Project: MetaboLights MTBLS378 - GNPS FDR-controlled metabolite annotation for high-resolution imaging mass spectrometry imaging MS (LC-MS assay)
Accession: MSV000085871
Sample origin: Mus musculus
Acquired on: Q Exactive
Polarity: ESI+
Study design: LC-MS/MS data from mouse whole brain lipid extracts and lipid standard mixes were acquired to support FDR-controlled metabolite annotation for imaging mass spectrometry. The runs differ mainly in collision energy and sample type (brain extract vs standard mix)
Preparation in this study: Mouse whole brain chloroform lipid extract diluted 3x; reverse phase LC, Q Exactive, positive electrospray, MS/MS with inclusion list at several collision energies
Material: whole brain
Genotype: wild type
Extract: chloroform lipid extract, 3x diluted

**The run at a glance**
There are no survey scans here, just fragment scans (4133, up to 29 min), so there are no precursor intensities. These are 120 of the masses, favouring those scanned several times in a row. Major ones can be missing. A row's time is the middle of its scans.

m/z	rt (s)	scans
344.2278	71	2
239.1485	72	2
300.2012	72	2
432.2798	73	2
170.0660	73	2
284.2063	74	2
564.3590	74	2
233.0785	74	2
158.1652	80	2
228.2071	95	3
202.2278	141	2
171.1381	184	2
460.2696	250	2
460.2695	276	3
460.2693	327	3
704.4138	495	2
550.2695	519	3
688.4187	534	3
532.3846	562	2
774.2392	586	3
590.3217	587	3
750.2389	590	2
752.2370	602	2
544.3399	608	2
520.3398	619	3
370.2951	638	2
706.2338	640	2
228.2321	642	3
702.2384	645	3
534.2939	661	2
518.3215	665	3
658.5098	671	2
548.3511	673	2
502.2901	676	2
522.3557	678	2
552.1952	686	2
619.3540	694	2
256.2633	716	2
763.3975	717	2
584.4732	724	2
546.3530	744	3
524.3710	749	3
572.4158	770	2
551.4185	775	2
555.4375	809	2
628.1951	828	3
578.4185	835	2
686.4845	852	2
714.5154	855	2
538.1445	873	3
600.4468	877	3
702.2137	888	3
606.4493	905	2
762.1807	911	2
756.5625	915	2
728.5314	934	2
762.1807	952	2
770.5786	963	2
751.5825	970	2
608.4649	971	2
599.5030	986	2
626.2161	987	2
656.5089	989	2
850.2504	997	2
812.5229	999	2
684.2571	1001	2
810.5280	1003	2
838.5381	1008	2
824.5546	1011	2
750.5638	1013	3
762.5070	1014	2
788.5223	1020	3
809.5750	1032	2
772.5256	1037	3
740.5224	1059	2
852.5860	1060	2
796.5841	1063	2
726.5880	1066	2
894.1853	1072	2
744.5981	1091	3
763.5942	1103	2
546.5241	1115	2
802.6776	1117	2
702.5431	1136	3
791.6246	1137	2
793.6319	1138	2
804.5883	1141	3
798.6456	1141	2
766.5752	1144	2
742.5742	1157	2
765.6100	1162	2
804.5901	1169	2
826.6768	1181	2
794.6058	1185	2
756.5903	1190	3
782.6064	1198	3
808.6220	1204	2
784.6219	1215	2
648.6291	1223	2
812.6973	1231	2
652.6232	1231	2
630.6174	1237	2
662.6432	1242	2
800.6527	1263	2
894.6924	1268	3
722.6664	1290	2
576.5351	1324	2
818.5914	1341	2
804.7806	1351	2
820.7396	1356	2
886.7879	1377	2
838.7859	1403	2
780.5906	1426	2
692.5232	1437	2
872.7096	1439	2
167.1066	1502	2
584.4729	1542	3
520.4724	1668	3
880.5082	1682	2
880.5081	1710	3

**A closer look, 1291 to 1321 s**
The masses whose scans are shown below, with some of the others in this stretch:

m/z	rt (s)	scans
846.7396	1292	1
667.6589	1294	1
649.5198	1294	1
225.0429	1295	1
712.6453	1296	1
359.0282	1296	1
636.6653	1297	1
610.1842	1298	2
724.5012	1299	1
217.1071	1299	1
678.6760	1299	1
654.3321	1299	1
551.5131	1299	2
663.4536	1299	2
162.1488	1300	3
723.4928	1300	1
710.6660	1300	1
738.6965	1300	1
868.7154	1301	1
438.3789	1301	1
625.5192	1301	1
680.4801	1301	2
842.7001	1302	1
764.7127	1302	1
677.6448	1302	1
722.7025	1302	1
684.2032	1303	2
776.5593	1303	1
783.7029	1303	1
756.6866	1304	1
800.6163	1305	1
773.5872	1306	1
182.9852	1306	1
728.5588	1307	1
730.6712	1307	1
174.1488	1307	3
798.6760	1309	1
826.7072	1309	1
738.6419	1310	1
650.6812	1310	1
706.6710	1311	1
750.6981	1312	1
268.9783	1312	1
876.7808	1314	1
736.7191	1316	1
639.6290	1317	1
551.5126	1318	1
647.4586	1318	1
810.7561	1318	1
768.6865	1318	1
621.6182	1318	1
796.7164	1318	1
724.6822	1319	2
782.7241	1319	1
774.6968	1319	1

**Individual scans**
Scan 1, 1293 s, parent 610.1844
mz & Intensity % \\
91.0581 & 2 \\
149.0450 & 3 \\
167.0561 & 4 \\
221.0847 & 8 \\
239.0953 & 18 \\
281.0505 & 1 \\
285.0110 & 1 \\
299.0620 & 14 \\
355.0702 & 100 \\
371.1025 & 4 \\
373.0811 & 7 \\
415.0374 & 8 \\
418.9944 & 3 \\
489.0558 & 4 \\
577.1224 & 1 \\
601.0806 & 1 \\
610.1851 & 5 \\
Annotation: Reads as siloxane background ion. Estimated probability 0.95.

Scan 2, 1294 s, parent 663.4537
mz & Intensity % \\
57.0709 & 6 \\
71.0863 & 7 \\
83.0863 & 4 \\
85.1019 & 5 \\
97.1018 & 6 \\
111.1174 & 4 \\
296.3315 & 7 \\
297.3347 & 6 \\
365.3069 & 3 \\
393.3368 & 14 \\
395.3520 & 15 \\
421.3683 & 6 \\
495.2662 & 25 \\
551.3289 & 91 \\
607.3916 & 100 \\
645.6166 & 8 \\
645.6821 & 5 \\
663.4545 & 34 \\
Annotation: Likely Tris(2,4-di-tert-butylphenyl)phosphate, CC(C)(C)c1ccc(OP(=O)(Oc2ccc(C(C)(C)C)cc2C(C)(C)C)Oc2ccc(C(C)(C)C)cc2C(C)(C)C)c(C(C)(C)C)c1 (C42H63O4P, [M+H]+). Estimated probability 0.74.
Candidates for C42H63O4P [M+H]+, with the chance of each: Tris(2,4-di-tert-butylphenyl)phosphate, CC(C)(C)c1ccc(OP(=O)(Oc2ccc(C(C)(C)C)cc2C(C)(C)C)Oc2ccc(C(C)(C)C)cc2C(C)(C)C)c(C(C)(C)C)c1: 0.74; not listed: 0.26
Assigned peaks: 57.0709 C4H9+ (*C(C)(C)C); 71.0863 C5H11+; 83.0863 C6H11+; 85.1019 C6H13+; 97.1018 C7H13+; 495.2662 C30H40O4P+; 551.3289 C34H48O4P+; 607.3916 C38H56O4P+; 663.4545 precursor

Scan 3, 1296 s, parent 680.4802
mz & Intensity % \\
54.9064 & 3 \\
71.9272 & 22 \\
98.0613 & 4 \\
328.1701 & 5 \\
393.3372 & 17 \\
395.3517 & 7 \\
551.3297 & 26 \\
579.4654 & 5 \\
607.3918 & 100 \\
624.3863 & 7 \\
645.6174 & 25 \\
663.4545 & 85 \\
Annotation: Tentative composition C42H67NO4P+. Estimated probability 0.63.
Candidates for C42H63O4P [M+NH4]+, with the chance of each: Tris(2,4-di-tert-butylphenyl)phosphate, CC(C)(C)c1ccc(OP(=O)(Oc2ccc(C(C)(C)C)cc2C(C)(C)C)Oc2ccc(C(C)(C)C)cc2C(C)(C)C)c(C(C)(C)C)c1: 0.30; not listed: 0.70
Assigned peaks: 328.1701 C23H22NO+; 551.3297 C34H48O4P+; 607.3918 C38H56O4P+; 663.4545 C42H64O4P+

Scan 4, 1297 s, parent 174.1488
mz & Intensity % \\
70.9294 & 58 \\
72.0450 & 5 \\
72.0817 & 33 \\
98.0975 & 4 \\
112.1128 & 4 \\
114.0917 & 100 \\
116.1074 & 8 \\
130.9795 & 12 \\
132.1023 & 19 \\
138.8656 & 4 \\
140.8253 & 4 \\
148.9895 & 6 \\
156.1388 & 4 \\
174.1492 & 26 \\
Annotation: Tentative composition C9H20NO2+. This spectrum alone may not be enough to confirm it. Estimated probability 0.84.
Candidates for C9H19NO2 [M+H]+, with the chance of each: CC(=O)CC(C)NC(C)(C)CO (in silico): 0.10; not listed: 0.90
Assigned peaks: 72.0450 C3H6NO+; 72.0817 C4H10N+; 98.0975 C6H12N+; 114.0917 C6H12NO+; 116.1074 C6H14NO+; 132.1023 C6H14NO2+; 174.1492 precursor

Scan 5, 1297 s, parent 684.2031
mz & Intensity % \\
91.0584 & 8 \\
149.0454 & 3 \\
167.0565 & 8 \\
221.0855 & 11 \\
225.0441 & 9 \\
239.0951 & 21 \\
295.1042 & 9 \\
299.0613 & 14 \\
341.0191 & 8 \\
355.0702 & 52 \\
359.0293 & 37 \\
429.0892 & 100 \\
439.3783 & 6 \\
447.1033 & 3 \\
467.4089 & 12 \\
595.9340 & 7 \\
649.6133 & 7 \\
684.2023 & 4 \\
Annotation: Reads as siloxane background ion. Estimated probability 0.95.

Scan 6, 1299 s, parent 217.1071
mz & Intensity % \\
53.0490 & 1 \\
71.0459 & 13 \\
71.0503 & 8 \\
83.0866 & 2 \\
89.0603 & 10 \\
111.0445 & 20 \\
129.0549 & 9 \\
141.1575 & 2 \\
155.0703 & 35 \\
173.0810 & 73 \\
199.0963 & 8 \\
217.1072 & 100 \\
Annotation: Tentatively Lactone G (AA-DEG), O=C1CCCCC(=O)OCCOCCO1 (C10H16O5, [M+H]+). This scan alone may not settle the call. Estimated probability 0.58.
Candidates for C10H16O5 [M+H]+, with the chance of each: Lactone G (AA-DEG), O=C1CCCCC(=O)OCCOCCO1: 0.58; not listed: 0.42
Assigned peaks: 89.0603 C4H9O2+; 111.0445 C6H7O2+; 129.0549 C6H9O3+; 155.0703 C8H11O3+; 173.0810 C8H13O4+; 199.0963 C10H15O4+; 217.1072 precursor

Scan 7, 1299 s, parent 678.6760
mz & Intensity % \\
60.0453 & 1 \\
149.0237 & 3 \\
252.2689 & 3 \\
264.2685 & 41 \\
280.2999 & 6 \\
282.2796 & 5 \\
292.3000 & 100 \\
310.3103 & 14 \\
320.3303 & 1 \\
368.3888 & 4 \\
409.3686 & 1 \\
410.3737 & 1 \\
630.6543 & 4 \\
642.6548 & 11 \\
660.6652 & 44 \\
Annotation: Cer 44:1;O2, C44H87NO3, [M+H]+; ceramide by its class-specific fragments.
Assigned peaks: 264.2685 C18H34N+; 280.2999 C19H38N+; 282.2796 C18H36NO+; 292.3000 C20H38N+; 310.3103 C20H40NO+; 642.6548 C44H84NO+; 660.6652 C44H86NO2+

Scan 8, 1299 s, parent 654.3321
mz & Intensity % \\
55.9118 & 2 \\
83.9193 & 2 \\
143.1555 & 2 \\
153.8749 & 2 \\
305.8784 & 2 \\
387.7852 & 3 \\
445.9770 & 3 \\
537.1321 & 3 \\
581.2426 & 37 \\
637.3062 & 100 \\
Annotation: Tentatively CC(C)(C)c1ccc(OP2(=O)OCC3(CO2)COP(=O)(Oc2ccc(C(C)(C)C)cc2C(C)(C)C)OC3)c(C(C)(C)C)c1 (C33H50O8P2, [M+NH4]+). This scan alone may not settle the call. Estimated probability 0.58.
Candidates for C33H50O8P2 [M+NH4]+, with the chance of each: CC(C)(C)c1ccc(OP2(=O)OCC3(CO2)COP(=O)(Oc2ccc(C(C)(C)C)cc2C(C)(C)C)OC3)c(C(C)(C)C)c1: 0.58; not listed: 0.42
Assigned peaks: 581.2426 C29H43O8P2+; 637.3062 C33H51O8P2+

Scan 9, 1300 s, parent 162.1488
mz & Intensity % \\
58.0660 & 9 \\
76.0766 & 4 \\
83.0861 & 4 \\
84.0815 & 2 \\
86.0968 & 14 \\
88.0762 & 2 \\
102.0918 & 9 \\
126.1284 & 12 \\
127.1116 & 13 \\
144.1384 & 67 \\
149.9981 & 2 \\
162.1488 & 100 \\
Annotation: The ion is C8H20NO2+. Estimated probability 0.99.
Assigned peaks: 58.0660 C3H8N+; 76.0766 C3H10NO+; 83.0861 C6H11+; 86.0968 C5H12N+; 102.0918 C5H12NO+; 126.1284 C8H16N+; 127.1116 C8H15O+; 144.1384 C8H18NO+; 162.1488 precursor

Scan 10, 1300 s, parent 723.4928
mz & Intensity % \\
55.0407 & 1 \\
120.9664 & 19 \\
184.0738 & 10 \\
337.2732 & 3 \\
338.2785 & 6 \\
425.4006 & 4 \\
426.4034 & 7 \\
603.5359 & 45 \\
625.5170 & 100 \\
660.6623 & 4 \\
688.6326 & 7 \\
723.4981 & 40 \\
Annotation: C39H73NaO8P+; most likely C39H73O8P as [M+Na]+. No structure assigned. This scan alone may not settle the call. Estimated probability 0.76.
Assigned peaks: 625.5170 C39H70NaO4+; 723.4981 precursor

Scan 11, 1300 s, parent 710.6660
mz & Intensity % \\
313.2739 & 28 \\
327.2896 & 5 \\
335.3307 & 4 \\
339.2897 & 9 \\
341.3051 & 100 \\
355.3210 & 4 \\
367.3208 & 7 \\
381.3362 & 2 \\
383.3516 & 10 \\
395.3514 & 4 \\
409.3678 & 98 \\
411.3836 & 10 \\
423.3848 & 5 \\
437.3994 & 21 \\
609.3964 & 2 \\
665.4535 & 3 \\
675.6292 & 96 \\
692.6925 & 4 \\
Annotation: Fragments are those of a diacylglycerol. Mass fits DG 18:0_23:1, C44H84O5, as [M+NH4]+.
Assigned peaks: 313.2739 C19H37O3+; 327.2896 C20H39O3+; 335.3307 C23H43O+; 339.2897 C21H39O3+; 341.3051 C21H41O3+; 355.3210 C22H43O3+; 367.3208 C23H43O3+; 383.3516 C24H47O3+; 395.3514 C25H47O3+; 409.3678 C26H49O3+; 411.3836 C26H51O3+; 423.3848 C27H51O3+; 437.3994 C28H53O3+; 675.6292 C44H83O4+

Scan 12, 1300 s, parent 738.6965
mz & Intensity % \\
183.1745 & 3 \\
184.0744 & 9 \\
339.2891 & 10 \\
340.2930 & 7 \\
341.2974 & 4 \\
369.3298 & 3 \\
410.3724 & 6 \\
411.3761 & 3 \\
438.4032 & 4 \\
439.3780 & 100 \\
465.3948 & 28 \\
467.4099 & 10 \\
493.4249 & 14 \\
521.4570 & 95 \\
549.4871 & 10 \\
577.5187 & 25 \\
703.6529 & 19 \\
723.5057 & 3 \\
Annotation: Tentative composition C46H92NO5+.

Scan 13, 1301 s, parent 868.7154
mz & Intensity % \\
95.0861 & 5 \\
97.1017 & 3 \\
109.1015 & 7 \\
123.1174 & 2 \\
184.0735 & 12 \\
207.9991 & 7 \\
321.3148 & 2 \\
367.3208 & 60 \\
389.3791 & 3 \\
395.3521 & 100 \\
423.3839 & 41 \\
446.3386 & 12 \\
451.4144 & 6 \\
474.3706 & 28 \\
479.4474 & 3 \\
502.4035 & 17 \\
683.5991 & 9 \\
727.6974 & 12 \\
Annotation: The ion is C51H99NO7P+. Estimated probability 0.97.
Assigned peaks: 95.0861 C7H11+; 109.1015 C8H13+; 367.3208 C23H43O3+; 395.3521 C25H47O3+; 423.3839 C27H51O3+; 446.3386 C24H49NO4P+; 451.4144 C29H55O3+; 474.3706 C26H53NO4P+; 502.4035 C28H57NO4P+; 727.6974 C49H91O3+

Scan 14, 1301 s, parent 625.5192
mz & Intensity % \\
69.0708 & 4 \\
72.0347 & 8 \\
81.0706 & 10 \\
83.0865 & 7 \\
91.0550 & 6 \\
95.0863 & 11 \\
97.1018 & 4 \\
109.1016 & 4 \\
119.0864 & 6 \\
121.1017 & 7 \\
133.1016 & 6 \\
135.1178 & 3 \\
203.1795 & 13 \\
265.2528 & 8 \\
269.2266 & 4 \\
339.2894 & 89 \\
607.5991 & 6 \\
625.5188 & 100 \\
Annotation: C41H69O4+; most likely C41H70O5 as [M+H-H2O]+. No structure assigned. Estimated probability 0.93.
Assigned peaks: 69.0708 C5H9+; 81.0706 C6H9+; 83.0865 C6H11+; 91.0550 C7H7+; 95.0863 C7H11+; 119.0864 C9H11+; 121.1017 C9H13+; 133.1016 C10H13+; 203.1795 C15H23+; 265.2528 C18H33O+; 269.2266 C20H29+; 339.2894 C21H39O3+; 625.5188 precursor

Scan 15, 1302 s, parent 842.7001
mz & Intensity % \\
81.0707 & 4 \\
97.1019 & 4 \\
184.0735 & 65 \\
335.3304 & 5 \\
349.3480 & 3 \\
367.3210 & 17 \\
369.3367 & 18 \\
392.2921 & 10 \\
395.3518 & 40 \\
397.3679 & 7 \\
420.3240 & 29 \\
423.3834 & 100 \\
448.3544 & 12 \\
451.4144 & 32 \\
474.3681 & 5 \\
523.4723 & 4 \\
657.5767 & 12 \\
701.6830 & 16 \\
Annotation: The ion is C49H97NO7P+. Estimated probability 0.97.
Assigned peaks: 97.1019 C7H13+; 335.3304 C23H43O+; 367.3210 C23H43O3+; 369.3367 C23H45O3+; 392.2921 C20H43NO4P+; 395.3518 C25H47O3+; 397.3679 C25H49O3+; 420.3240 C22H47NO4P+; 423.3834 C27H51O3+; 448.3544 C24H51NO4P+; 451.4144 C29H55O3+; 701.6830 C47H89O3+

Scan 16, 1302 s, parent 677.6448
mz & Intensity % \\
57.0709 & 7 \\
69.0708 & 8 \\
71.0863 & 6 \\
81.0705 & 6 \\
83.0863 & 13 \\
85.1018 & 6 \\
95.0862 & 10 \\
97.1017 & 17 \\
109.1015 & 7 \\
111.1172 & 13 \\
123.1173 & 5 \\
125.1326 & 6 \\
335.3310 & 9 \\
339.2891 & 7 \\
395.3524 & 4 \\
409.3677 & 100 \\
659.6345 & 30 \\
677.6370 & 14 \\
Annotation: The ion is C44H85O4+. Estimated probability 0.99.
Assigned peaks: 57.0709 C4H9+; 69.0708 C5H9+; 71.0863 C5H11+; 81.0705 C6H9+; 83.0863 C6H11+; 85.1018 C6H13+; 95.0862 C7H11+; 97.1017 C7H13+; 109.1015 C8H13+; 111.1172 C8H15+; 123.1173 C9H15+; 125.1326 C9H17+; 335.3310 C23H43O+; 339.2891 C21H39O3+; 395.3524 C25H47O3+; 409.3677 C26H49O3+; 659.6345 C44H83O3+; 677.6370 precursor

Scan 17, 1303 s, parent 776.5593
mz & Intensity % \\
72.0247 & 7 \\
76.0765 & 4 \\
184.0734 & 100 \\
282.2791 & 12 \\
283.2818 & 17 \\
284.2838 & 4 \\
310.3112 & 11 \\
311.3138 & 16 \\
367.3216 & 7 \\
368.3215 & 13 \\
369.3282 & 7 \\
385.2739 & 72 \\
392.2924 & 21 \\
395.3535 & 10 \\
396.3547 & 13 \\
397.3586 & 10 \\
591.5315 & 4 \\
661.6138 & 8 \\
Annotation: The ion is C45H79NO7P+. Estimated probability 1.00.
Assigned peaks: 282.2791 C18H36NO+; 310.3112 C20H40NO+; 367.3216 C23H43O3+; 385.2739 C25H37O3+; 392.2924 C20H43NO4P+; 395.3535 C25H47O3+

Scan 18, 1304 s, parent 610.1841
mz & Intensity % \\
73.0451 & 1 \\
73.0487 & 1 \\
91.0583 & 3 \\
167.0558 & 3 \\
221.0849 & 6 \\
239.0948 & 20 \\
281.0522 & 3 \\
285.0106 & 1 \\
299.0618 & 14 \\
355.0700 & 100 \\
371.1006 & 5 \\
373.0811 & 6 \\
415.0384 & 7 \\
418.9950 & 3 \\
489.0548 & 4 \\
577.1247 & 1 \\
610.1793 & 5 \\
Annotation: Reads as siloxane background ion. Estimated probability 0.95.

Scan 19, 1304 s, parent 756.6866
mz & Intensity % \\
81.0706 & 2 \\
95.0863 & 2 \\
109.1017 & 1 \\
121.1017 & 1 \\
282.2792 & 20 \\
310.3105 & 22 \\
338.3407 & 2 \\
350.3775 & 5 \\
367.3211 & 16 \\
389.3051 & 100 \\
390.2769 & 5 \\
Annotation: The ion is best explained as C49H90NO4+.
Assigned peaks: 282.2792 C18H36NO+; 310.3105 C20H40NO+; 350.3775 C24H48N+; 367.3211 C23H43O3+; 389.3051 C25H41O3+

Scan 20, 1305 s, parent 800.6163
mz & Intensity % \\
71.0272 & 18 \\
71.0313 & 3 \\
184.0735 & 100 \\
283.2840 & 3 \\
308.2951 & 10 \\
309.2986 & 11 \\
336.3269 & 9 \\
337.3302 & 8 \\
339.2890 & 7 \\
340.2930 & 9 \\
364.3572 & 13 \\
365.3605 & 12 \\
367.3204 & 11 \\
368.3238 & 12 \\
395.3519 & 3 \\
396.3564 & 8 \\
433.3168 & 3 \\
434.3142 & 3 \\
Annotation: The ion is C45H87NO8P+. Estimated probability 0.94. Likely class: Glycerophospholipids.
Assigned peaks: 308.2951 C20H38NO+; 336.3269 C22H42NO+; 339.2890 C21H39O3+; 364.3572 C24H46NO+; 367.3204 C23H43O3+

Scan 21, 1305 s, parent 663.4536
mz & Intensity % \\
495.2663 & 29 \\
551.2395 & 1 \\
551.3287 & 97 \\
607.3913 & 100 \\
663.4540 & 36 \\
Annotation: Likely Tris(2,4-di-tert-butylphenyl)phosphate, CC(C)(C)c1ccc(OP(=O)(Oc2ccc(C(C)(C)C)cc2C(C)(C)C)Oc2ccc(C(C)(C)C)cc2C(C)(C)C)c(C(C)(C)C)c1 (C42H63O4P, [M+H]+). Estimated probability 0.78.
Candidates for C42H63O4P [M+H]+, with the chance of each: Tris(2,4-di-tert-butylphenyl)phosphate, CC(C)(C)c1ccc(OP(=O)(Oc2ccc(C(C)(C)C)cc2C(C)(C)C)Oc2ccc(C(C)(C)C)cc2C(C)(C)C)c(C(C)(C)C)c1: 0.78; not listed: 0.22
Assigned peaks: 495.2663 C30H40O4P+; 551.3287 C34H48O4P+; 607.3913 C38H56O4P+; 663.4540 precursor

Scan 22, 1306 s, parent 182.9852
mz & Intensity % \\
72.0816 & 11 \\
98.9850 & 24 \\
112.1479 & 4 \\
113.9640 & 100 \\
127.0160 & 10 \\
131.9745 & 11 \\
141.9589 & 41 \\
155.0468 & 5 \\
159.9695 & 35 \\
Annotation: Reads as iron adduct ion (FeC5H7N2O2+). Estimated probability 0.93.

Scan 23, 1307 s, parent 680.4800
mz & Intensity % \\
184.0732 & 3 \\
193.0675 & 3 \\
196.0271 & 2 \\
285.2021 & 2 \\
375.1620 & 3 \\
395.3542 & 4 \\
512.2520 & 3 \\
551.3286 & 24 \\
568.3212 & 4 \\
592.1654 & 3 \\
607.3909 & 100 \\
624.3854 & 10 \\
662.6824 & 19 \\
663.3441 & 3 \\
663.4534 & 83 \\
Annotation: Tentatively Tris(2,4-di-tert-butylphenyl)phosphate, CC(C)(C)c1ccc(OP(=O)(Oc2ccc(C(C)(C)C)cc2C(C)(C)C)Oc2ccc(C(C)(C)C)cc2C(C)(C)C)c(C(C)(C)C)c1 (C42H63O4P, [M+NH4]+). This scan alone may not settle the call. Estimated probability 0.68.
Candidates for C42H63O4P [M+NH4]+, with the chance of each: Tris(2,4-di-tert-butylphenyl)phosphate, CC(C)(C)c1ccc(OP(=O)(Oc2ccc(C(C)(C)C)cc2C(C)(C)C)Oc2ccc(C(C)(C)C)cc2C(C)(C)C)c(C(C)(C)C)c1: 0.68; not listed: 0.32
Assigned peaks: 551.3286 C34H48O4P+; 607.3909 C38H56O4P+; 663.4534 C42H64O4P+

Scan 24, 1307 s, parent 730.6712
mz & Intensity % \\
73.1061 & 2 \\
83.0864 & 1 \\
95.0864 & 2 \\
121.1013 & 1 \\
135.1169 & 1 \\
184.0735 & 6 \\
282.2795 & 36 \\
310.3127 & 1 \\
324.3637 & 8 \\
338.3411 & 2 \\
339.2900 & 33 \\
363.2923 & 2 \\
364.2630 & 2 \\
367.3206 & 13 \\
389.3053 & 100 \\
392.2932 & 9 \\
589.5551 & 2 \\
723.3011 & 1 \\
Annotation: The ion is C47H88NO4+. Estimated probability 0.90. Likely class: Glycerolipids.
Assigned peaks: 282.2795 C18H36NO+; 324.3637 C22H46N+; 339.2900 C21H39O3+; 367.3206 C23H43O3+; 389.3053 C25H41O3+

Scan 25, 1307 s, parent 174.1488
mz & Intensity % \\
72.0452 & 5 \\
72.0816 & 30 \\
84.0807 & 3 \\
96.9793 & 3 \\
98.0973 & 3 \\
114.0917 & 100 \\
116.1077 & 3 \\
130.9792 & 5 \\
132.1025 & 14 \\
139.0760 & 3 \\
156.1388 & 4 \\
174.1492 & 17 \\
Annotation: C9H20NO2+; most likely C9H19NO2 as [M+H]+. No structure assigned. Estimated probability 0.98.
Candidates for C9H19NO2 [M+H]+, with the chance of each: CC(=O)CC(C)NC(C)(C)CO (in silico): 0.14; not listed: 0.86
Assigned peaks: 72.0452 C3H6NO+; 72.0816 C4H10N+; 114.0917 C6H12NO+; 132.1025 C6H14NO2+; 156.1388 C9H18NO+; 174.1492 precursor

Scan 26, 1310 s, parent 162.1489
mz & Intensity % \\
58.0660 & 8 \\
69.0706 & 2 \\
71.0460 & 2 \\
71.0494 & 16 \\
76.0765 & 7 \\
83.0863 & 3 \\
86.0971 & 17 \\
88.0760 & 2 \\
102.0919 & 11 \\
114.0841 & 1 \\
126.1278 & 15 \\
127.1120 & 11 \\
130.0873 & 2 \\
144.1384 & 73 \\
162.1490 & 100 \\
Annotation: The ion is C8H20NO2+. Estimated probability 0.99.
Assigned peaks: 58.0660 C3H8N+; 71.0494 C4H7O+; 76.0765 C3H10NO+; 83.0863 C6H11+; 86.0971 C5H12N+; 102.0919 C5H12NO+; 126.1278 C8H16N+; 127.1120 C8H15O+; 144.1384 C8H18NO+; 162.1490 precursor

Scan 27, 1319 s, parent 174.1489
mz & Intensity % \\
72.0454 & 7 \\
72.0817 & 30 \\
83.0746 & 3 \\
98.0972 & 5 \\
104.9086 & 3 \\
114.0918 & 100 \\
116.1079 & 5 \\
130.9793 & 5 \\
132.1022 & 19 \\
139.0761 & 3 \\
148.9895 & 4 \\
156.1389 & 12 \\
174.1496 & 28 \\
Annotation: C9H20NO2+; most likely C9H19NO2 as [M+H]+. No structure assigned. Estimated probability 0.98.
Candidates for C9H19NO2 [M+H]+, with the chance of each: CC(=O)CC(C)NC(C)(C)CO (in silico): 0.14; not listed: 0.86
Assigned peaks: 72.0454 C3H6NO+; 72.0817 C4H10N+; 98.0972 C6H12N+; 114.0918 C6H12NO+; 116.1079 C6H14NO+; 132.1022 C6H14NO2+; 156.1389 C9H18NO+; 174.1496 precursor

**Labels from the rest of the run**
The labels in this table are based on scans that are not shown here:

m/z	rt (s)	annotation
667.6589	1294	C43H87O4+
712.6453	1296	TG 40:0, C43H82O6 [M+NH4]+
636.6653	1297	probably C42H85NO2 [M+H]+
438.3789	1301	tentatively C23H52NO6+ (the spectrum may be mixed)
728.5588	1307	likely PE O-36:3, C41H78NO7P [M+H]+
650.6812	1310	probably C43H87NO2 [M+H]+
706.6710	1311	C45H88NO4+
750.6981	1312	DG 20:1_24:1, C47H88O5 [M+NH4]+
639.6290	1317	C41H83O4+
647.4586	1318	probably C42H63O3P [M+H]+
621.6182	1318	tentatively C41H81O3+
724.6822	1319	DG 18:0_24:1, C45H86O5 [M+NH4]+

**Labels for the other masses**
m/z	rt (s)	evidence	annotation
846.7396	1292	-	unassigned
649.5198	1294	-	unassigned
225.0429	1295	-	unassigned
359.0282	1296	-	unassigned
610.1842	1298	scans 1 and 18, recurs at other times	probably a siloxane background ion (perhaps background, or a peak's tail)
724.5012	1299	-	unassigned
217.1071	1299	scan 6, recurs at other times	tentatively Lactone G (AA-DEG), C10H16O5 [M+H]+, usually a lab contaminant (perhaps background, or a peak's tail)
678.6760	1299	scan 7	Cer 44:1;O2, C44H87NO3 [M+H]+
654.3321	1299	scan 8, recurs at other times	tentatively CC(C)(C)c1ccc(OP2(=O)OCC3(CO2)COP(=O)(Oc2ccc(C(C)(C)C)cc2C(C)(C)C)OC3)c(C(C)(C)C)c1, C33H50O8P2 [M+NH4]+, usually a lab contaminant (perhaps background, or a peak's tail)
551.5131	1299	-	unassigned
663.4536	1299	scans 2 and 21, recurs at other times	likely Tris(2,4-di-tert-butylphenyl)phosphate, C42H63O4P [M+H]+, usually a lab contaminant (perhaps background, or a peak's tail)
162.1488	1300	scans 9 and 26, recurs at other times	C8H20NO2+ (perhaps background, or a peak's tail)
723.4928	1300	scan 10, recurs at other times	probably C39H73O8P [M+Na]+ (perhaps background, or a peak's tail)
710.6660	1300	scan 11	DG 18:0_23:1, C44H84O5 [M+NH4]+
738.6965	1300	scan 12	tentatively C46H92NO5+
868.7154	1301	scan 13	C51H99NO7P+
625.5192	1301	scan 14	probably C41H70O5 [M+H-H2O]+
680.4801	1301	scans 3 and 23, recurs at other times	tentatively Tris(2,4-di-tert-butylphenyl)phosphate, C42H63O4P [M+NH4]+, usually a lab contaminant (perhaps background, or a peak's tail)
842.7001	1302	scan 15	C49H97NO7P+
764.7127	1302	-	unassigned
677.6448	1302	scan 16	C44H85O4+
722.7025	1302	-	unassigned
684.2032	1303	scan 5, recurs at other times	probably a siloxane background ion (perhaps background, or a peak's tail)
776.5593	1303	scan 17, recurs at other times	C45H79NO7P+ (perhaps background, or a peak's tail)
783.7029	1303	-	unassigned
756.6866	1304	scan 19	C49H90NO4+
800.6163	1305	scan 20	C45H87NO8P+
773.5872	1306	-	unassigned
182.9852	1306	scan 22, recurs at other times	probably an iron adduct ion (perhaps background, or a peak's tail)
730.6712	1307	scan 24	C47H88NO4+
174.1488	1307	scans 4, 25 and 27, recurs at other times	probably C9H19NO2 [M+H]+ (perhaps background, or a peak's tail)
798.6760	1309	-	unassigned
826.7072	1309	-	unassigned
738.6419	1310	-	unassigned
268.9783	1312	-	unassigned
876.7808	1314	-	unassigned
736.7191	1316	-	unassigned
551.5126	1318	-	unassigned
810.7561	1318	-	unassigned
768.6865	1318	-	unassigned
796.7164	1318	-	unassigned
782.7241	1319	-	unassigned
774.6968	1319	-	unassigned